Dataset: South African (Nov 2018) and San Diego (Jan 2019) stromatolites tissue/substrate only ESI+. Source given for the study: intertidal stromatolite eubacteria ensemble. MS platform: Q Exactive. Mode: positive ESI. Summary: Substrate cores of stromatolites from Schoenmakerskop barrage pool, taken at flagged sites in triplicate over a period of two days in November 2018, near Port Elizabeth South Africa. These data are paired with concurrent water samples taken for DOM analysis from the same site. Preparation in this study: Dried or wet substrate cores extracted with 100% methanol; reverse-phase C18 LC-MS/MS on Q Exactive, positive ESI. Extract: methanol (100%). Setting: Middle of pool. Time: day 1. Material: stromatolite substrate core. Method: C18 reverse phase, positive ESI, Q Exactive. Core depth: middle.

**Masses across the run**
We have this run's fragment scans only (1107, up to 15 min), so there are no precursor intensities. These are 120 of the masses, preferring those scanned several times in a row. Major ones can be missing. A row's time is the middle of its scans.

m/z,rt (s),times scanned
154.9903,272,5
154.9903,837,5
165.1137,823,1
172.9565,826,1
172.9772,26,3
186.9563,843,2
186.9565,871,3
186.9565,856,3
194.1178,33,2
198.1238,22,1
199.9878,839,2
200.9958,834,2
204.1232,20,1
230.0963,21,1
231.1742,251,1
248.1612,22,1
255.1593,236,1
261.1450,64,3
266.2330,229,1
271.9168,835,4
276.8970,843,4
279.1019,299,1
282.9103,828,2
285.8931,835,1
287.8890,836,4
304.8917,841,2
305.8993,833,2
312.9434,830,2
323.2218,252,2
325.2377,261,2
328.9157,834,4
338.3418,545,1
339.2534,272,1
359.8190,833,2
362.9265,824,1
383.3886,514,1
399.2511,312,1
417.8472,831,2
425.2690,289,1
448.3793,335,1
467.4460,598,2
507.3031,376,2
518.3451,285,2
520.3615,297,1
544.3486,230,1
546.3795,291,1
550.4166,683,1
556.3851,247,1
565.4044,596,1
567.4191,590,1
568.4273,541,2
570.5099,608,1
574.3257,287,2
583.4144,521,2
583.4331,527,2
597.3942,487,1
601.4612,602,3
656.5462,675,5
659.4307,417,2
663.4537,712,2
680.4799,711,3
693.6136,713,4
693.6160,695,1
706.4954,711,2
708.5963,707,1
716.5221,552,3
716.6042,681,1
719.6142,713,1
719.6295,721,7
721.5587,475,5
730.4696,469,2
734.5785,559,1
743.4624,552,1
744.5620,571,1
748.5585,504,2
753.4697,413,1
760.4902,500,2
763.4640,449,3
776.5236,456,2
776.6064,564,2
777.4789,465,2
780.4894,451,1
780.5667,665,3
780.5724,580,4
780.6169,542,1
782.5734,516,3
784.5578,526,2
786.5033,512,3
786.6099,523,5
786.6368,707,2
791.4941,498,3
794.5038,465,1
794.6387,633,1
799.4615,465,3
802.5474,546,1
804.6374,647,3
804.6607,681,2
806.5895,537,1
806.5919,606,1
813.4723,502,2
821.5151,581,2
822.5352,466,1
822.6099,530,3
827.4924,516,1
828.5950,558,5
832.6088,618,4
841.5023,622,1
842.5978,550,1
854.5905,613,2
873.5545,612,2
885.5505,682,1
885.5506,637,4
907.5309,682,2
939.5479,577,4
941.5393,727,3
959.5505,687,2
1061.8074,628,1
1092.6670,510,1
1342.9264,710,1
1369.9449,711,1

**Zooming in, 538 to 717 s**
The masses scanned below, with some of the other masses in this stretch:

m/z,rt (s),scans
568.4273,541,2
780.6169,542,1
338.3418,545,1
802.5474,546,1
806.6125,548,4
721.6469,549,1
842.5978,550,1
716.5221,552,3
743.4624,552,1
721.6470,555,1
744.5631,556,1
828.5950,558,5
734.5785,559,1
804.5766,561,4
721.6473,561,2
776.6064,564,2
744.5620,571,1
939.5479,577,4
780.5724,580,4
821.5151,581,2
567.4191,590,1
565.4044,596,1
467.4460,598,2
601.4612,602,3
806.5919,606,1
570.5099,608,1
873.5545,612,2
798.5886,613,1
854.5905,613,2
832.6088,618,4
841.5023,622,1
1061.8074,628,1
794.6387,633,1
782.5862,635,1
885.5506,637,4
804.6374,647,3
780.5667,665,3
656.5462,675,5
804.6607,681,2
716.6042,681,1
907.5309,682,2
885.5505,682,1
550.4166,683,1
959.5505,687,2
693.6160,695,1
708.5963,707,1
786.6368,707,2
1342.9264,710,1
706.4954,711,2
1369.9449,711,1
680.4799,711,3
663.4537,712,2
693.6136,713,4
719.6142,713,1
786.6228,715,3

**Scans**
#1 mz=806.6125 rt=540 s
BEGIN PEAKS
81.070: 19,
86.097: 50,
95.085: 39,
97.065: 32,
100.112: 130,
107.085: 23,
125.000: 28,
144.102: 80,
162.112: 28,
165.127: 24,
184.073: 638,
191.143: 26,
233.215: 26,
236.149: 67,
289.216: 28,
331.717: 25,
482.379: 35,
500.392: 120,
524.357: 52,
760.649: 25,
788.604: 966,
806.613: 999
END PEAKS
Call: Mass differences fit H2O to 788.604. Low-mass fragments fit 100.112 C6H14N+, 86.097 C5H12N+.

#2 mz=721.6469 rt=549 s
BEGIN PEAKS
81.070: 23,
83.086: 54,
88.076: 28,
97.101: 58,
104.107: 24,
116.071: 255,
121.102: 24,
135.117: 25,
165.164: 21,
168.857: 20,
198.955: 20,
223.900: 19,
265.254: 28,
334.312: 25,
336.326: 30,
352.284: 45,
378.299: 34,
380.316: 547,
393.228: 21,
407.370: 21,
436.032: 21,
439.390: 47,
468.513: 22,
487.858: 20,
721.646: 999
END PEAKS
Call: Candidate ion formulas, none certain: C44H85N2O5+ 0.29. Low-mass fragments fit 116.071 C5H10NO2+, 97.101 C7H13+, 88.076 C4H10NO+, 83.086 C6H11+.

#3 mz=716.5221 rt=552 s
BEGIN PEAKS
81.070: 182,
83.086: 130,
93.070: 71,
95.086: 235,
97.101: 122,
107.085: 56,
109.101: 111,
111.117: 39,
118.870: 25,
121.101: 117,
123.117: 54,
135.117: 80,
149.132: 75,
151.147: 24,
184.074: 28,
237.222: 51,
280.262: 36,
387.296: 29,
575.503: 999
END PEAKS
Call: Assigned product ions: 575.503 C37H67O4+, 95.086 C7H11+, 81.070 C6H9+. Fragments are those of a phosphatidylethanolamine. Mass fits PE 34:2, C39H74NO8P, as [M+H]+.

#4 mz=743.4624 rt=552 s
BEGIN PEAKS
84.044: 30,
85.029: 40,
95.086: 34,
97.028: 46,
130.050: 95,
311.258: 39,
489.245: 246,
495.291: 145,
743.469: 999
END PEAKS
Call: Low-mass fragments fit 130.050 C5H8NO3+, 95.086 C7H11+, 85.029 C4H5O2+, 84.044 C4H6NO+.

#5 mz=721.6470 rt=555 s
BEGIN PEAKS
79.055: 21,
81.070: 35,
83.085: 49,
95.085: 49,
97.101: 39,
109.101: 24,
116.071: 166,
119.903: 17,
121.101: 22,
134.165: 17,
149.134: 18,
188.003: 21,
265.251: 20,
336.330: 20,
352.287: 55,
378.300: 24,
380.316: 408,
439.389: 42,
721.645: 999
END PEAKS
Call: Candidate ion formulas, none certain: C44H85N2O5+ 0.35. Low-mass fragments fit 116.071 C5H10NO2+, 97.101 C7H13+, 95.085 C7H11+, 83.085 C6H11+, 81.070 C6H9+.

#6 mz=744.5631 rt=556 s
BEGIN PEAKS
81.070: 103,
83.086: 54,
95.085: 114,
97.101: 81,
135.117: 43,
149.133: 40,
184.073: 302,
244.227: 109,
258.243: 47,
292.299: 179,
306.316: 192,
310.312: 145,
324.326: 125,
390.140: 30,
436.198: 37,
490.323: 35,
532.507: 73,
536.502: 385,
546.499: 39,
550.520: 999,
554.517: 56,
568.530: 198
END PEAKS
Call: Mass differences fit C6H8O6 to 568.530. Low-mass fragments fit 97.101 C7H13+, 95.085 C7H11+, 83.086 C6H11+, 81.070 C6H9+.

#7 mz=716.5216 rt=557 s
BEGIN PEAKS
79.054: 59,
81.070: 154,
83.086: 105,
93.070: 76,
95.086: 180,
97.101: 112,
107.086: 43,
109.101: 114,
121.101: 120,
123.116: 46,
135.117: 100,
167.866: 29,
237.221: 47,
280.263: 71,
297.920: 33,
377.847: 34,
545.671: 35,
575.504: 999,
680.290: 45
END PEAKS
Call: Peaks explained: 575.504 C37H67O4+, 121.101 C9H13+, 95.086 C7H11+, 81.070 C6H9+. Level 3: PE 34:2 | C39H74NO8P | [M+H]+.

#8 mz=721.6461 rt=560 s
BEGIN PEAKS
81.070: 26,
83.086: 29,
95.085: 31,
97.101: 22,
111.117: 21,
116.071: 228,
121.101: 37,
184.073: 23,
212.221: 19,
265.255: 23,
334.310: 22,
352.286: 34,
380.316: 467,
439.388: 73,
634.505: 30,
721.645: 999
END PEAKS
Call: Candidate ion formulas, none certain: C44H85N2O5+ 0.45. Low-mass fragments fit 121.101 C9H13+, 116.071 C5H10NO2+, 95.085 C7H11+, 83.086 C6H11+, 81.070 C6H9+.

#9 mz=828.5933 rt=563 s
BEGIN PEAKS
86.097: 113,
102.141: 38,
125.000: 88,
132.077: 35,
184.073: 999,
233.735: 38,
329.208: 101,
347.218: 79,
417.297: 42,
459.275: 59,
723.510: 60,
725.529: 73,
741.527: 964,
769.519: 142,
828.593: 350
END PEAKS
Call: Mass differences fit C3H9N to 769.519. Low-mass fragments fit 86.097 C5H12N+.

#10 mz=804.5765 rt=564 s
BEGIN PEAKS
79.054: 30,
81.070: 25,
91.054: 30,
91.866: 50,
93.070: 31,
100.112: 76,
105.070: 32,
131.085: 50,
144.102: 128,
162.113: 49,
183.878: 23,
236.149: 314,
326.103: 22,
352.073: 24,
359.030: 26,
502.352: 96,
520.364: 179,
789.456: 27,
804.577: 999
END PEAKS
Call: Fragments: 520.364 C30H50NO6+, 236.149 C10H22NO5+. Fragments are those of a DGTS or DGTA betaine lipid. Mass fits DGTS 40:10, C50H77NO7, as [M+H]+.

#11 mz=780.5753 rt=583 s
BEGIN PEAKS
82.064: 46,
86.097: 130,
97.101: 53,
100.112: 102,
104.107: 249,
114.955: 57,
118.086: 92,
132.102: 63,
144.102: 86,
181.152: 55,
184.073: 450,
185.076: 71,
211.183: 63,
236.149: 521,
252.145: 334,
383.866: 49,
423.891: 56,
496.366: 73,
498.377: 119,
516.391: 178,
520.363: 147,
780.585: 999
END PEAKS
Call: Fragment formulas: 516.391 C28H54NO7+, 252.145 C10H22NO6+, 236.149 C10H22NO5+. Lipid: DGTS 38:8 (C48H77NO7, [M+H]+).

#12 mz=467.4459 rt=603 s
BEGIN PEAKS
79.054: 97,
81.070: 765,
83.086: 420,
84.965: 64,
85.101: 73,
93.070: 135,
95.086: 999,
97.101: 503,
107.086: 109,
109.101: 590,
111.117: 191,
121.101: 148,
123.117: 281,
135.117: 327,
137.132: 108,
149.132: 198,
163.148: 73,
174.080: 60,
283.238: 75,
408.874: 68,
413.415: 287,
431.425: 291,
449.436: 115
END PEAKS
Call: Peaks explained: 95.086 C7H11+, 81.070 C6H9+. C30H59O3+; most likely C30H58O3 as [M+H]+. No structure assigned. Class: Fatty Acyls.

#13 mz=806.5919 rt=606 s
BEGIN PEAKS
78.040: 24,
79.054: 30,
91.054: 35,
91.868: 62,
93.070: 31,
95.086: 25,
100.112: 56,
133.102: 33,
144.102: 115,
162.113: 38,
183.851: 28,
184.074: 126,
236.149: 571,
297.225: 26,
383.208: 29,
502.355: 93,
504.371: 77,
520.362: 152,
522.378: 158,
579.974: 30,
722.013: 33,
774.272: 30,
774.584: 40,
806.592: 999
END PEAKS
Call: Assigned product ions: 522.378 C30H52NO6+, 520.362 C30H50NO6+, 502.355 C30H48NO5+, 236.149 C10H22NO5+, 144.102 C7H14NO2+, 100.112 C6H14N+. DGTS or DGTA betaine lipid; DGTS 40:9; C50H79NO7; [M+H]+.

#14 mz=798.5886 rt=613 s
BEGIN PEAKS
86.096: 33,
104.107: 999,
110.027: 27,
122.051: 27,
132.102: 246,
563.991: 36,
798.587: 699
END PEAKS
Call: Assigned product ions: 132.102 C6H14NO2+, 104.107 C5H14NO+. Ion formula probably C48H80NO8+.

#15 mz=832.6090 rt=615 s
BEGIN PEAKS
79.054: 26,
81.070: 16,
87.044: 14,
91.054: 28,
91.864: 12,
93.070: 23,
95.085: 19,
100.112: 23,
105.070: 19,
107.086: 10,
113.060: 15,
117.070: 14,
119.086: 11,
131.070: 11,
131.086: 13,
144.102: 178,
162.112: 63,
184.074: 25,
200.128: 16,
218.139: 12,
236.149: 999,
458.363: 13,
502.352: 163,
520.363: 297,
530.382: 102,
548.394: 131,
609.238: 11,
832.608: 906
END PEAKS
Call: Assigned ions: 520.363 C30H50NO6+, 236.149 C10H22NO5+, 144.102 C7H14NO2+. Fragments are those of a DGTS or DGTA betaine lipid. Mass fits DGTS 42:10, C52H81NO7, as [M+H]+.

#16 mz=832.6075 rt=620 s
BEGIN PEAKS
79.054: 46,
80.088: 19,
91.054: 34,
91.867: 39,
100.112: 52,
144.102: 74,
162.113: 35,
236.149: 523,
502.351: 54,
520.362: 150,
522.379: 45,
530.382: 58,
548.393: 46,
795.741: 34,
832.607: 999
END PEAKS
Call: Assigned product ions: 520.362 C30H50NO6+, 236.149 C10H22NO5+, 144.102 C7H14NO2+. DGTS 42:10, C52H81NO7, [M+H]+; DGTS or DGTA betaine lipid by its class-specific fragments.

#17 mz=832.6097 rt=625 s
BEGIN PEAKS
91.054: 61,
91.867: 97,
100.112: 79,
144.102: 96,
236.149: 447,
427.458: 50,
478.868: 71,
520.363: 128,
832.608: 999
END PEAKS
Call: Assigned ions: 520.363 C30H50NO6+, 236.149 C10H22NO5+, 144.102 C7H14NO2+, 100.112 C6H14N+. Lipid: DGTS 42:10 (C52H81NO7, [M+H]+).

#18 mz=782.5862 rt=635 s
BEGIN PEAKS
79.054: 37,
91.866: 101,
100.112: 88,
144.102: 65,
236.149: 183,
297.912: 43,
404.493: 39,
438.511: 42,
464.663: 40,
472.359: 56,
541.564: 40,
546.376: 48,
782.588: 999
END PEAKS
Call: Low-mass fragments fit 144.102 C7H14NO2+, 100.112 C6H14N+, 79.054 C6H7+.

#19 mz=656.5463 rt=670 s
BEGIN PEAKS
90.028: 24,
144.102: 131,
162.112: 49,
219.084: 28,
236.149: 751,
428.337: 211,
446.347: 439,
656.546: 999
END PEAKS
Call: Fragments: 446.347 C24H48NO6+, 428.337 C24H46NO5+, 236.149 C10H22NO5+, 144.102 C7H14NO2+. DGTS 28:0, C38H73NO7, [M+H]+; DGTS or DGTA betaine lipid by its class-specific fragments.

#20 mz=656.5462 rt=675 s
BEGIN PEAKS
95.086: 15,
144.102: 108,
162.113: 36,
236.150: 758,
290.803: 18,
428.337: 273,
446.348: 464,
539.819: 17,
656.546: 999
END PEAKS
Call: Fragment formulas: 446.348 C24H48NO6+, 428.337 C24H46NO5+, 236.150 C10H22NO5+. Level 3: DGTS 28:0 | C38H73NO7 | [M+H]+.

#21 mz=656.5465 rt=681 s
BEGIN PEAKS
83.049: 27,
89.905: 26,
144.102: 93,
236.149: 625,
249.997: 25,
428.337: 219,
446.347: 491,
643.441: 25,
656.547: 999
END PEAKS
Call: Fragment formulas: 446.347 C24H48NO6+, 428.337 C24H46NO5+, 236.149 C10H22NO5+, 144.102 C7H14NO2+, 83.049 C5H7O+. Level 3: DGTS 28:0 | C38H73NO7 | [M+H]+.

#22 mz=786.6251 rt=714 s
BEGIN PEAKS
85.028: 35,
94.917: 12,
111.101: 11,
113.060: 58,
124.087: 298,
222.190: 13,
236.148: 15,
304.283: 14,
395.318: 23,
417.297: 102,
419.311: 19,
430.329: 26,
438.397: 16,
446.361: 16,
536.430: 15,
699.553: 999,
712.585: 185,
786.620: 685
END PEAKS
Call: Peaks explained: 712.585 C45H78NO5+, 699.553 C44H75O6+, 113.060 C6H9O2+. Level 4: C48H83NO7 | [M+H]+.

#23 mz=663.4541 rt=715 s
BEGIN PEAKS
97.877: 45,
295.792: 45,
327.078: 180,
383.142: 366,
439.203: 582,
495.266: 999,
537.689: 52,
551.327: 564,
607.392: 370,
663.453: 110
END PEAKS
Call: The precursor loses C4H8 (butene) to 607.392. Tris(2,4-di-tert-butylphenyl)phosphate, C42H63O4P, [M+H]+, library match (level 2). SMILES O(c1ccc(C(C)(C)C)cc1C(C)(C)C)P(=O)(Oc1ccc(C(C)(C)C)cc1C(C)(C)C)Oc1ccc(C(C)(C)C)cc1C(C)(C)C

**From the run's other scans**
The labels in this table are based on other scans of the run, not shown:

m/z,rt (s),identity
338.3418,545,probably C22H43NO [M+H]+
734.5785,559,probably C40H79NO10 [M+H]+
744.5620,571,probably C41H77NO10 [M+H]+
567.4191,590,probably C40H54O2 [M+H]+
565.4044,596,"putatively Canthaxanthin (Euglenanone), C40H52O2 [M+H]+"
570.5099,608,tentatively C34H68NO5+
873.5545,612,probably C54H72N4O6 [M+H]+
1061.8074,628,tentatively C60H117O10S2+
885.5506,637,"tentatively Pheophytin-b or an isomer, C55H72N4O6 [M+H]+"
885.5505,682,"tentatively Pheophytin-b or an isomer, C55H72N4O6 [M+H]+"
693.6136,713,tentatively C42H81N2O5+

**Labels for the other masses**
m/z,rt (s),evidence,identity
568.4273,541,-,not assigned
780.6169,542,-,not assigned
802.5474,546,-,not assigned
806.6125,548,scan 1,not assigned
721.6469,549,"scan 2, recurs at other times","not assigned (perhaps background, or a peak's tail)"
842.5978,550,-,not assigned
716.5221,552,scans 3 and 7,"PE 34:2, C39H74NO8P [M+H]+"
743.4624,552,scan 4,not assigned
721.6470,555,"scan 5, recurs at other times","not assigned (perhaps background, or a peak's tail)"
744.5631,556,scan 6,not assigned
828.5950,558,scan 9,not assigned
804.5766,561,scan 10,"DGTS 40:10, C50H77NO7 [M+H]+"
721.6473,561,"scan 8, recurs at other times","not assigned (perhaps background, or a peak's tail)"
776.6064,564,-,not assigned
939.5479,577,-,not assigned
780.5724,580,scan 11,"DGTS 38:8, C48H77NO7 [M+H]+"
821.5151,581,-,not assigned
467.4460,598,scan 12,probably C30H58O3 [M+H]+
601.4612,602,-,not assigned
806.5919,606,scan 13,"DGTS 40:9, C50H79NO7 [M+H]+"
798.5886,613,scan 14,tentatively C48H80NO8+
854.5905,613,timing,probably [M+Na]+ of the molecule that gives 832.6088 (DGTS 42:10)
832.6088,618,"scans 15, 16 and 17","DGTS 42:10, C52H81NO7 [M+H]+"
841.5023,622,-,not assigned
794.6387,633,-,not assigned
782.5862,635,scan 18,not assigned
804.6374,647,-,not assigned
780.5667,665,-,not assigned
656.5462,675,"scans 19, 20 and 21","DGTS 28:0, C38H73NO7 [M+H]+"
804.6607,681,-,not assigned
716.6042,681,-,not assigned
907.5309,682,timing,probably [M+Na]+ of the molecule that gives 885.5505 (tentatively Pheophytin-b or an isomer)
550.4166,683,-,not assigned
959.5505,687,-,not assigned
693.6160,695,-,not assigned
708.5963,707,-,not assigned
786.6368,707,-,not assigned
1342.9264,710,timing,"probably [2M+NH4]+ of the molecule that gives 663.4537 (putatively Tris(2,4-di-tert-butylphenyl)phosphate), usually a lab contaminant"
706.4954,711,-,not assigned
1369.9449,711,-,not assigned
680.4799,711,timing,"probably [M+NH4]+ of the molecule that gives 663.4537 (putatively Tris(2,4-di-tert-butylphenyl)phosphate), usually a lab contaminant"
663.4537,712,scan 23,"putatively Tris(2,4-di-tert-butylphenyl)phosphate, C42H63O4P [M+H]+, usually a lab contaminant"
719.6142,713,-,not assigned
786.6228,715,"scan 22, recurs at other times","probably C48H83NO7 [M+H]+ (perhaps background, or a peak's tail)"

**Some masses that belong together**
- At 618 s, 2 masses probably come from one molecule, DGTS 42:10 (C52H81NO7): 832.6088 [M+H]+ and 854.5905 [M+Na]+.
- At 682 s, 2 masses probably come from one molecule, tentatively Pheophytin-b or an isomer (C55H72N4O6): 885.5505 [M+H]+ and 907.5309 [M+Na]+.
- At 712 s, 3 masses probably come from one molecule, putatively Tris(2,4-di-tert-butylphenyl)phosphate (C42H63O4P), usually a lab contaminant: 663.4537 [M+H]+, 680.4799 [M+NH4]+ and 1342.9264 [2M+NH4]+.